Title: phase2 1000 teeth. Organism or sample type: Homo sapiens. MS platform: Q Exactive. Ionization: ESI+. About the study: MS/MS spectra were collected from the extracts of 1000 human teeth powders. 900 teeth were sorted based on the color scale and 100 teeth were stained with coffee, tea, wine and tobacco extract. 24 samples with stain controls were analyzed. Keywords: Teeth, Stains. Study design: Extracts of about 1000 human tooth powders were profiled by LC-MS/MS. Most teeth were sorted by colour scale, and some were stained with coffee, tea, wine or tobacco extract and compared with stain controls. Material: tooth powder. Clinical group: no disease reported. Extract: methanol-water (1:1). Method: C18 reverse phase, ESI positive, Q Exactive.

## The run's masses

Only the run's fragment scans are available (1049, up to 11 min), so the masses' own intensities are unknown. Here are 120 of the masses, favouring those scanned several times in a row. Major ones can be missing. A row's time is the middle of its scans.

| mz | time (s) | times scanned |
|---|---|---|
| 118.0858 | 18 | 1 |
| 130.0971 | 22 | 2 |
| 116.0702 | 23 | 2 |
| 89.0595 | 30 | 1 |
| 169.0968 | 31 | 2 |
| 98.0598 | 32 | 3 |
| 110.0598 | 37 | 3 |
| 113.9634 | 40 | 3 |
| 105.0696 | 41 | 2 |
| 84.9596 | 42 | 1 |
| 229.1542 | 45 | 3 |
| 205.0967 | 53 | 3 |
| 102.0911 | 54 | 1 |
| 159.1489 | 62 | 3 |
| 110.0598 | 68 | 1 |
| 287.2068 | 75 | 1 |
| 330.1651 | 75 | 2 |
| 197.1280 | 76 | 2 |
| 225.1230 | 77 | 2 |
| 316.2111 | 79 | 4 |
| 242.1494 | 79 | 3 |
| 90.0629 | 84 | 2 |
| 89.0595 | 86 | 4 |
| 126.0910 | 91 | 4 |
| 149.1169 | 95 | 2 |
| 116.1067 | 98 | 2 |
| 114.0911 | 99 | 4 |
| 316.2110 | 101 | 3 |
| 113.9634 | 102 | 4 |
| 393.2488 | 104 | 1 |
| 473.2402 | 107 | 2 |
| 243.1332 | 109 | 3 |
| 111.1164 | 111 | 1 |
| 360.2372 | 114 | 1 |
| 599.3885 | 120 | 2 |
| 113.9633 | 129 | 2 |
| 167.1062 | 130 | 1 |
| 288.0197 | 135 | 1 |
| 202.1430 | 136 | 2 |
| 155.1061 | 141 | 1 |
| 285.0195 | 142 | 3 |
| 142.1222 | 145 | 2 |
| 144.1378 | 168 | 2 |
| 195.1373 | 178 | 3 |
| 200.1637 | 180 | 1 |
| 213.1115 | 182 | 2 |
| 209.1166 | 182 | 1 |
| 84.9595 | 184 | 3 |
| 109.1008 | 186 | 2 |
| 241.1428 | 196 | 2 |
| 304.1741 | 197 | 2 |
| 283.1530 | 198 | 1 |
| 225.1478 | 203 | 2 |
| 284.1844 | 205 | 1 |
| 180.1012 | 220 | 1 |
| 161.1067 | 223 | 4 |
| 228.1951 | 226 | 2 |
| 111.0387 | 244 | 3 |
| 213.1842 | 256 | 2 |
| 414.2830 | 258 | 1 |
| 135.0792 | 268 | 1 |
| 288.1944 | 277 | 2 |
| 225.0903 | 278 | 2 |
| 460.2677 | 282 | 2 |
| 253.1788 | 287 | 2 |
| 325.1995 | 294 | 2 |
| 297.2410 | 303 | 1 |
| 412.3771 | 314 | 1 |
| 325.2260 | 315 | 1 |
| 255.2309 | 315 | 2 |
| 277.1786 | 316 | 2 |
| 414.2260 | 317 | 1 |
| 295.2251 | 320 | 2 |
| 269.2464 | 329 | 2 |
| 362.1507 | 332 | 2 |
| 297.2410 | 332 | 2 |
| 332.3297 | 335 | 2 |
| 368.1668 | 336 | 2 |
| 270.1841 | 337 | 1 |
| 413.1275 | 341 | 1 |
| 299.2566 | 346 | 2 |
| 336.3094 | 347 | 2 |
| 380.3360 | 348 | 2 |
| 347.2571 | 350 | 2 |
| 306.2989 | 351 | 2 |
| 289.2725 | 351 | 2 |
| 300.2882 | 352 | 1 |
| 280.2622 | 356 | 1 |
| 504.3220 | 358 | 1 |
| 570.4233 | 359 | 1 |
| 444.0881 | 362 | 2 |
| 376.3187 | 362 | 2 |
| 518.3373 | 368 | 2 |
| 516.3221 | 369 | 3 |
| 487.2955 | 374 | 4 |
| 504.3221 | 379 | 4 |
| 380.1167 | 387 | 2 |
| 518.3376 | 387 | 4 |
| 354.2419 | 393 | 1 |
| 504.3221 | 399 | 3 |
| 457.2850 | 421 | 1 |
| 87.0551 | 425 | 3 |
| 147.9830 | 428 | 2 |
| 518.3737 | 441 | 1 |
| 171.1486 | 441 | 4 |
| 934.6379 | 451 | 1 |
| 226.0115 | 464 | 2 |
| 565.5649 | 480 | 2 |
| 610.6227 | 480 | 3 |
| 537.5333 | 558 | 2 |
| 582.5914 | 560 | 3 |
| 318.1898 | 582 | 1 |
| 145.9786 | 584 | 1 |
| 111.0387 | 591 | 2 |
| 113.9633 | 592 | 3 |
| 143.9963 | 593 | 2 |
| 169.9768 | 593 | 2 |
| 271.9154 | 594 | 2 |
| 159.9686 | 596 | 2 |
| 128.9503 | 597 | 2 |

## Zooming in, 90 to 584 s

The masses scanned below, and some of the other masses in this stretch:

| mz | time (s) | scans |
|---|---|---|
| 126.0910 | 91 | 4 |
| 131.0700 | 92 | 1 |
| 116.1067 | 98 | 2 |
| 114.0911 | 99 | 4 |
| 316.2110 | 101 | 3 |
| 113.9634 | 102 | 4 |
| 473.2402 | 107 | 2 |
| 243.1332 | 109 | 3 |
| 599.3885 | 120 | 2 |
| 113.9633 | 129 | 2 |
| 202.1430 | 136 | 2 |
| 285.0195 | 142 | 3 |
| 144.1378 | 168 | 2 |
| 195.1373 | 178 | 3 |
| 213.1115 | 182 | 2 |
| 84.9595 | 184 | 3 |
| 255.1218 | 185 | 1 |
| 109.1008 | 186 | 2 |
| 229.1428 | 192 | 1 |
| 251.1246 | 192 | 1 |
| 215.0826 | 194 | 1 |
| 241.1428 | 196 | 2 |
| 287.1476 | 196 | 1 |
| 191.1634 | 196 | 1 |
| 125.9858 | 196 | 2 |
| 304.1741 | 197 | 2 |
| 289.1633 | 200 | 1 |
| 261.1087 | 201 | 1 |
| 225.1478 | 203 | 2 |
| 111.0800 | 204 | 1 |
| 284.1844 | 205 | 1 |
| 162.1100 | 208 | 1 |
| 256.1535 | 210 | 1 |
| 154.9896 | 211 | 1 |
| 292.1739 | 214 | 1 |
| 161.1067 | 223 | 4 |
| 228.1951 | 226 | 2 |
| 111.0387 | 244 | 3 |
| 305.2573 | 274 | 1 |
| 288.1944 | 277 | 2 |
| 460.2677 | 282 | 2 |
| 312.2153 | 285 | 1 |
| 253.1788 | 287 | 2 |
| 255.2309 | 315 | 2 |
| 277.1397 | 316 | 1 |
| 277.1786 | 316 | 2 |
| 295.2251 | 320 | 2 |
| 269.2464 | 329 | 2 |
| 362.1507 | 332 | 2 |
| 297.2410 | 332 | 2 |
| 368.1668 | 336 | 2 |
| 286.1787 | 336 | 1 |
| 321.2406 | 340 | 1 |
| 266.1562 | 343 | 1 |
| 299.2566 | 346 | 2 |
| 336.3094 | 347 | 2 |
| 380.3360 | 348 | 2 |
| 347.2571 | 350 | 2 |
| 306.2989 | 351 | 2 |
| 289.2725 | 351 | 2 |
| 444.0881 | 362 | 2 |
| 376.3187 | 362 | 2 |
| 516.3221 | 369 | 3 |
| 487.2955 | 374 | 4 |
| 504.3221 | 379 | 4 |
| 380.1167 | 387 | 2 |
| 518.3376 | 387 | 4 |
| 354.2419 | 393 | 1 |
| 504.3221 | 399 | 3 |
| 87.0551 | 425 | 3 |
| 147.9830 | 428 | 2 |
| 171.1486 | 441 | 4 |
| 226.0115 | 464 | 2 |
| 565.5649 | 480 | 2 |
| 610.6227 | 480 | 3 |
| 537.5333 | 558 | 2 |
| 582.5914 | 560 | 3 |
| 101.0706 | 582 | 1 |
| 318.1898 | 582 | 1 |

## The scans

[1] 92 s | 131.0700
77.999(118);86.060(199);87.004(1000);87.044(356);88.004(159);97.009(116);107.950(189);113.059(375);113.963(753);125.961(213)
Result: C6H11O3+; most likely C6H10O3 as [M+H]+. No structure assigned. Some main peaks are unassigned, so the spectrum may be mixed.

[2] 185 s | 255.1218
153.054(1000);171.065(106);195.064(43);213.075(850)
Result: C13H19O5+; most likely C13H18O5 as [M+H]+. No structure assigned.
Peak formulas, by exact mass: 153.054: C8H9O3+; 171.065: C8H11O4+ (C5H8O lost); 195.064: C10H11O4+ (C3H8O lost); 213.075: C10H13O5+ (C3H6 lost)

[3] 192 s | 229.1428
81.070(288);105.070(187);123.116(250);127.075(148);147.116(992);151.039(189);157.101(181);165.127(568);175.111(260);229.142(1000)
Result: Probably FA 12:2;O2, C12H20O4, as [M+H]+.
Peak formulas, by exact mass: 81.070: C6H9+; 105.070: C8H9+; 123.116: C9H15+; 127.075: C7H11O2+; 147.116: C11H15+; 157.101: C12H13+; 165.127: C11H17O+ (CH2O2 + H2O lost); 175.111: C12H15O+ (3 H2O lost); 229.142: precursor

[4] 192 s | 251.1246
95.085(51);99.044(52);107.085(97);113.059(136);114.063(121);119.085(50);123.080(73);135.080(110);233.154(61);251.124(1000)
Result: Appears at about the same time as scan 3, and the two masses fit one molecule, C12H20O4, as [M+H]+ there and [M+Na]+ here. So this ion is probably C12H20NaO4+.
Peak formulas, by exact mass: 95.085: C7H11+; 99.044: C5H7O2+; 107.085: C8H11+; 113.059: C6H9O2+; 119.085: C9H11+; 123.080: C8H11O+; 135.080: C9H11O+; 251.124: precursor

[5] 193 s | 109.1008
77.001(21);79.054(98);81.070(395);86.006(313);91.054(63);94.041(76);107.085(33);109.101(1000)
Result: Composition C8H13+; not identified further. A better scan would help confirm this.
Peak formulas, by exact mass: 79.054: C6H7+ (C2H6 lost); 81.070: C6H9+ (C2H4 lost); 109.101: precursor

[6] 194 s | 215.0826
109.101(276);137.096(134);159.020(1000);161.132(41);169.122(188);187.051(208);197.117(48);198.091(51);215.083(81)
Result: [M+H]+ of C10H15O3P; best candidate, uncertain: diethoxyphosphorylbenzene, CCOP(=O)(OCC)c1ccccc1.
Structure candidates for C10H15O3P [M+H]+, most likely first: diethoxyphosphorylbenzene, CCOP(=O)(OCC)c1ccccc1 0.53; something else 0.47
Peak formulas, by exact mass: 109.101: C8H13+; 159.020: C6H8O3P+ (C4H8 lost); 187.051: C8H12O3P+ (C2H4 lost); 215.083: precursor

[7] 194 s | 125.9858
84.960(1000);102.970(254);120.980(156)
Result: Probably not a sample metabolite as such: calcium adduct ion, CaC3H4NO2+.

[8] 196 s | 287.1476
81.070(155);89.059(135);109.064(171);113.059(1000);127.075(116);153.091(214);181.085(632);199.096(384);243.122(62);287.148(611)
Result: Best ion formula, uncertain: C14H23O6+. This spectrum alone may not be enough to confirm it.
Structure candidates for C14H22O6 [M+H]+, most likely first: C=C(C)C(=O)OCCOCCOCCOC(=O)C(=C)C 0.37; something else 0.63
Peak formulas, by exact mass: 81.070: C6H9+; 89.059: C4H9O2+; 109.064: C7H9O+; 113.059: C6H9O2+; 127.075: C7H11O2+; 153.091: C9H13O2+; 181.085: C10H13O3+; 199.096: C10H15O4+ (C4H8O2 lost); 243.122: C12H19O5+ (C2H4O lost); 287.148: precursor

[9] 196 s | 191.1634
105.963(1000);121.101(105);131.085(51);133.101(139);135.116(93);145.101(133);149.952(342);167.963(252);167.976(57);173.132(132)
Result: Composition C10H23O3+; not identified further. A better scan would help confirm this. Some main peaks are unassigned, so the spectrum may be mixed.

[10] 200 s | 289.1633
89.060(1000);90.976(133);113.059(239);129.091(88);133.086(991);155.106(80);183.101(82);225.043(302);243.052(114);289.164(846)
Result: C14H25O6+; most likely C14H24O6 as [M+H]+. No structure assigned. A better scan would help confirm this.
Peak formulas, by exact mass: 89.060: C4H9O2+; 113.059: C6H9O2+; 129.091: C7H13O2+; 133.086: C6H13O3+; 155.106: C9H15O2+; 183.101: C10H15O3+; 289.164: precursor

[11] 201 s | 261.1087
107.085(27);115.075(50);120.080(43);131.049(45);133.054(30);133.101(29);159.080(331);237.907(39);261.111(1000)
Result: Ranked ion formulas (unconfirmed): C13H18NaO4+ 0.10. Fragments with one fitting formula: 133.101 C10H13+, 120.080 C8H10N+, 115.075 C6H11O2+, 107.085 C8H11+.

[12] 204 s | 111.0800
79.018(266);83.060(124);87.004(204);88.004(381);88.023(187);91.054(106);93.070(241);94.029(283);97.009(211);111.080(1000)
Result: C7H11O+; most likely C7H10O as [M+H]+. No structure assigned.

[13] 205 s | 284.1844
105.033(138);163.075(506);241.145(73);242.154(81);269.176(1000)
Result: Best ion formula, uncertain: C15H26NO4+. A better scan would help confirm this.

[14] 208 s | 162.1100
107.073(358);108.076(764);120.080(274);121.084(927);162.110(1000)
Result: Composition C10H13N2+; not identified further. What was isolated is the M+1 isotope of that ion.

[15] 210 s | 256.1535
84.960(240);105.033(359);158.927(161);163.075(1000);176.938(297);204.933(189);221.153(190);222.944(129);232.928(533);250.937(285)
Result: C13H22NO4+; most likely C13H18O4 as [M+NH4]+. No structure assigned.

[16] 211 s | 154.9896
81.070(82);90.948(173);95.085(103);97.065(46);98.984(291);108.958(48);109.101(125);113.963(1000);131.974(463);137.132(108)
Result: Reads as inorganic or metal-containing ion.

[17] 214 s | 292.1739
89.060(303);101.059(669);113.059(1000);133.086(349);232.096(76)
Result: Best ion formula, uncertain: C13H26NO6+.
Peak formulas, by exact mass: 89.060: C4H9O2+; 101.059: C5H9O2+; 113.059: C6H9O2+; 133.086: C6H13O3+

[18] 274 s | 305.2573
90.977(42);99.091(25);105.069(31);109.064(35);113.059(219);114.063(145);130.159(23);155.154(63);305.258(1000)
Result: Fragments with one fitting formula: 155.154 C9H19N2+, 130.159 C8H20N+, 109.064 C7H9O+, 105.069 C8H9+, 99.091 C5H11N2+.

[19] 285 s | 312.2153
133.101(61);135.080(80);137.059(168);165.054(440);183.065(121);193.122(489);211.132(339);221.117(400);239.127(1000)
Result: Best ion formula, uncertain: C17H30NO4+.
Peak formulas, by exact mass: 133.101: C10H13+; 135.080: C9H11O+; 137.059: C8H9O2+; 165.054: C9H9O3+; 183.065: C9H11O4+; 193.122: C12H17O2+; 211.132: C12H19O3+; 239.127: C13H19O4+ (C4H11N lost)

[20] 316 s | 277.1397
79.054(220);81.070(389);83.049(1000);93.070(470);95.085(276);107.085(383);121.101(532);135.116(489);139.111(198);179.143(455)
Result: C14H22NaO4+; most likely C14H22O4 as [M+Na]+. No structure assigned. A better scan would help confirm this.
Peak formulas, by exact mass: 79.054: C6H7+; 81.070: C6H9+; 83.049: C5H7O+; 93.070: C7H9+; 95.085: C7H11+; 107.085: C8H11+; 121.101: C9H13+; 135.116: C10H15+; 139.111: C9H15O+; 179.143: C12H19O+ (C2H3NaO3 lost)

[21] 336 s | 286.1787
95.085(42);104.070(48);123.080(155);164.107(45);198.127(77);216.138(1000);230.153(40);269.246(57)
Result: Best ion formula, uncertain: C18H24NO2+.
Peak formulas, by exact mass: 95.085: C7H11+; 104.070: C4H10NO2+; 123.080: C8H11O+; 164.107: C10H14NO+; 198.127: C14H16N+ (C4H8O2 lost); 216.138: C14H18NO+ (C4H6O lost); 230.153: C15H20NO+ (C3H4O lost)

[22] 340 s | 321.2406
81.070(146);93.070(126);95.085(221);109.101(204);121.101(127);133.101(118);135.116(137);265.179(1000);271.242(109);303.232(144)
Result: Best ion formula, uncertain: C20H33O3+.
Peak formulas, by exact mass: 81.070: C6H9+; 93.070: C7H9+; 95.085: C7H11+; 109.101: C8H13+; 121.101: C9H13+; 133.101: C10H13+; 135.116: C10H15+; 265.179: C16H25O3+ (C4H8 lost); 303.232: C20H31O2+ (H2O lost)

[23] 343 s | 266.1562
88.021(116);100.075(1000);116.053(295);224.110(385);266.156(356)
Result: C15H24NOS+; most likely C15H23NOS as [M+H]+. No structure assigned.
Peak formulas, by exact mass: 88.021: C3H6NS+; 100.075: C5H10NO+; 116.053: C5H10NS+; 224.110: C12H18NOS+ (C3H6 lost); 266.156: precursor

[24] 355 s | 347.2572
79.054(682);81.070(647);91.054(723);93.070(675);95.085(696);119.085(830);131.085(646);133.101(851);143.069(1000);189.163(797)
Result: Composition C22H35O3+; not identified further.
Peak formulas, by exact mass: 79.054: C6H7+; 81.070: C6H9+; 91.054: C7H7+; 93.070: C7H9+; 95.085: C7H11+; 119.085: C9H11+; 131.085: C10H11+; 133.101: C10H13+; 143.069: C7H11O3+; 189.163: C14H21+

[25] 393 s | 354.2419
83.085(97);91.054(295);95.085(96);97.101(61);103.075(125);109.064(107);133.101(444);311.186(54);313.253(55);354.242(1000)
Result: C23H32NO2+; most likely C23H31NO2 as [M+H]+. No structure assigned.
Peak formulas, by exact mass: 83.085: C6H11+; 91.054: C7H7+; 95.085: C7H11+; 97.101: C7H13+; 103.075: C5H11O2+; 109.064: C7H9O+; 133.101: C10H13+; 311.186: C20H25NO2+•; 354.242: precursor

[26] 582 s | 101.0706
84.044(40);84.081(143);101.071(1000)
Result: C4H9N2O+; most likely C4H8N2O as [M+H]+. No structure assigned.

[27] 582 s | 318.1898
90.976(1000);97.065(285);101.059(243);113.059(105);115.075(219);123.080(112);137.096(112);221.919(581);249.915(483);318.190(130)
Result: Best ion formula, uncertain: C15H28NO6+. This spectrum alone may not be enough to confirm it. Some main peaks are unassigned, so the spectrum may be mixed.

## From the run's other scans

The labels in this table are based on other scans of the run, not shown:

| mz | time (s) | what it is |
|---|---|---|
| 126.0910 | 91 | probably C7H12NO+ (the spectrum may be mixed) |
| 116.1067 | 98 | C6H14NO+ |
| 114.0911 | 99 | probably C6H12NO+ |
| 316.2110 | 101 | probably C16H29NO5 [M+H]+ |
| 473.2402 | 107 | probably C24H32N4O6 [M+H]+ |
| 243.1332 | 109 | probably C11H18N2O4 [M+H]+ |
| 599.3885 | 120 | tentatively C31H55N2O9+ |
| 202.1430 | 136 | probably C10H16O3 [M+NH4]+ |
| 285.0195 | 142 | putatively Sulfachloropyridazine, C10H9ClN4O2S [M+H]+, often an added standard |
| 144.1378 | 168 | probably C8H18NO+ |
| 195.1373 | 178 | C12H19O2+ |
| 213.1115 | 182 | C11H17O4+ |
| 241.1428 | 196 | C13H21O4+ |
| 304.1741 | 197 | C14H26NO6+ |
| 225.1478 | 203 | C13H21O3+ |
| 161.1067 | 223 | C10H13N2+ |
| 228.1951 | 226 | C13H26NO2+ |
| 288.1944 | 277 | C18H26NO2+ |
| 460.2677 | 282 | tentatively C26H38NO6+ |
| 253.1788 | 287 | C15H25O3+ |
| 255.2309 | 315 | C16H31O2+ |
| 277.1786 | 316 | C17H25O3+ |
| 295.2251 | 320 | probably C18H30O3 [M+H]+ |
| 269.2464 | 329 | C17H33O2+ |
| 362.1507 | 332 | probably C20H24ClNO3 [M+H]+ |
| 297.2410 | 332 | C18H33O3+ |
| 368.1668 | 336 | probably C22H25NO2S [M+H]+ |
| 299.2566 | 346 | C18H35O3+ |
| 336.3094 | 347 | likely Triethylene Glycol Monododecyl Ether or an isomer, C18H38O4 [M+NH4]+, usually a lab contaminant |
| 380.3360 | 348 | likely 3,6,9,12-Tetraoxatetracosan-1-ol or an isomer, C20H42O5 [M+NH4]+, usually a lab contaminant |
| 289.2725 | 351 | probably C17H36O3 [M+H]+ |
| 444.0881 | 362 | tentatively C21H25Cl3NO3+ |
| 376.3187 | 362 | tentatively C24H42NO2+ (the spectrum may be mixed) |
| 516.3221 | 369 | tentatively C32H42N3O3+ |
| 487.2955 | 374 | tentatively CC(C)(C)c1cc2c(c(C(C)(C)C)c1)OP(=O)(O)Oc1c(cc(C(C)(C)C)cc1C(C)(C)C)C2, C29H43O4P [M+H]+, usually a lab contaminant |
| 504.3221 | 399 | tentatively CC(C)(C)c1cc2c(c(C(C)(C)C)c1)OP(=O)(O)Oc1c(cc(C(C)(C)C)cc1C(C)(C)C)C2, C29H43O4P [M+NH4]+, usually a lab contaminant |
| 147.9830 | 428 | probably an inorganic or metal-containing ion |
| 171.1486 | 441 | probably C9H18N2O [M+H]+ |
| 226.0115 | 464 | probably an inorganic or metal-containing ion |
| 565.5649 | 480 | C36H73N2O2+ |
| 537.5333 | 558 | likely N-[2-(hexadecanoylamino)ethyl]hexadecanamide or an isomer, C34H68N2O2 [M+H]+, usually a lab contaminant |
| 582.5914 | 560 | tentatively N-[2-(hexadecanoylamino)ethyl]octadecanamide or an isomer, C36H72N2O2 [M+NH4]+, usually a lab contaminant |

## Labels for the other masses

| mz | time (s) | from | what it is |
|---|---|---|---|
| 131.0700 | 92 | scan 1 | probably C6H10O3 [M+H]+ (the spectrum may be mixed) |
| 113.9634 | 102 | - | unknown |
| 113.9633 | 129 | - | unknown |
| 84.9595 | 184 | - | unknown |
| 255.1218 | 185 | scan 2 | probably C13H18O5 [M+H]+ |
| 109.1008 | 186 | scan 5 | probably C8H13+ |
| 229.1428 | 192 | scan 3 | likely FA 12:2;O2, C12H20O4 [M+H]+ |
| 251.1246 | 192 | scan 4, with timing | probably [M+Na]+ of the molecule that gives 229.1428 (likely FA 12:2;O2) |
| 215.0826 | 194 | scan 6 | tentatively diethoxyphosphorylbenzene, C10H15O3P [M+H]+ |
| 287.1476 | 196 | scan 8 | tentatively C14H23O6+ |
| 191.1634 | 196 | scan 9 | probably C10H23O3+ (the spectrum may be mixed) |
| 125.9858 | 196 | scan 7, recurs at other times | probably a calcium adduct ion (perhaps background, or a peak's tail) |
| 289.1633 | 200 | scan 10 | probably C14H24O6 [M+H]+ |
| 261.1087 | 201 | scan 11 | unknown |
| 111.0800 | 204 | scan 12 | probably C7H10O [M+H]+ |
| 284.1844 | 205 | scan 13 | tentatively C15H26NO4+ |
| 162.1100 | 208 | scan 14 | perhaps an isotope peak of C10H13N2+ |
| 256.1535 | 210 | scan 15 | probably C13H18O4 [M+NH4]+ |
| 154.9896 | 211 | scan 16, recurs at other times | probably an inorganic or metal-containing ion (perhaps background, or a peak's tail) |
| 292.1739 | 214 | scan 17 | tentatively C13H26NO6+ |
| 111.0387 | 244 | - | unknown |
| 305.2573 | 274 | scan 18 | unknown |
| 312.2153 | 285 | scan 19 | tentatively C17H30NO4+ |
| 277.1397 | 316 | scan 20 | probably C14H22O4 [M+Na]+ |
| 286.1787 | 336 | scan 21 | tentatively C18H24NO2+ |
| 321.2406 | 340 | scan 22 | tentatively C20H33O3+ |
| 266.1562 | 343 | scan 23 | probably C15H23NOS [M+H]+ |
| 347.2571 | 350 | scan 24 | C22H35O3+ |
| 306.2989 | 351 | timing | probably [M+NH4]+ of the molecule that gives 289.2725 (C17H36O3) |
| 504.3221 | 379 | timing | probably [M+NH4]+ of the molecule that gives 487.2955 (C29H43O4P), usually a lab contaminant |
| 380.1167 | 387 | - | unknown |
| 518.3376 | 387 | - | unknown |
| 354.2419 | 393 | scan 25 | probably C23H31NO2 [M+H]+ |
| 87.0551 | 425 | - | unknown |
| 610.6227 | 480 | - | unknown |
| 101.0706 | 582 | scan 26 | probably C4H8N2O [M+H]+ |
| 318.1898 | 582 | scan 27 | tentatively C15H28NO6+ (the spectrum may be mixed) |

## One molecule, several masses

- At 192 s, 2 masses probably come from one molecule, likely FA 12:2;O2 (C12H20O4): 229.1428 [M+H]+ and 251.1246 [M+Na]+.
- At 351 s, 2 masses probably come from one molecule, C17H36O3: 289.2725 [M+H]+ and 306.2989 [M+NH4]+.
- At 374 s, 2 masses probably come from one molecule, tentatively CC(C)(C)c1cc2c(c(C(C)(C)C)c1)OP(=O)(O)Oc1c(cc(C(C)(C)C)cc1C(C)(C)C)C2 (C29H43O4P), usually a lab contaminant: 487.2955 [M+H]+ and 504.3221 [M+NH4]+.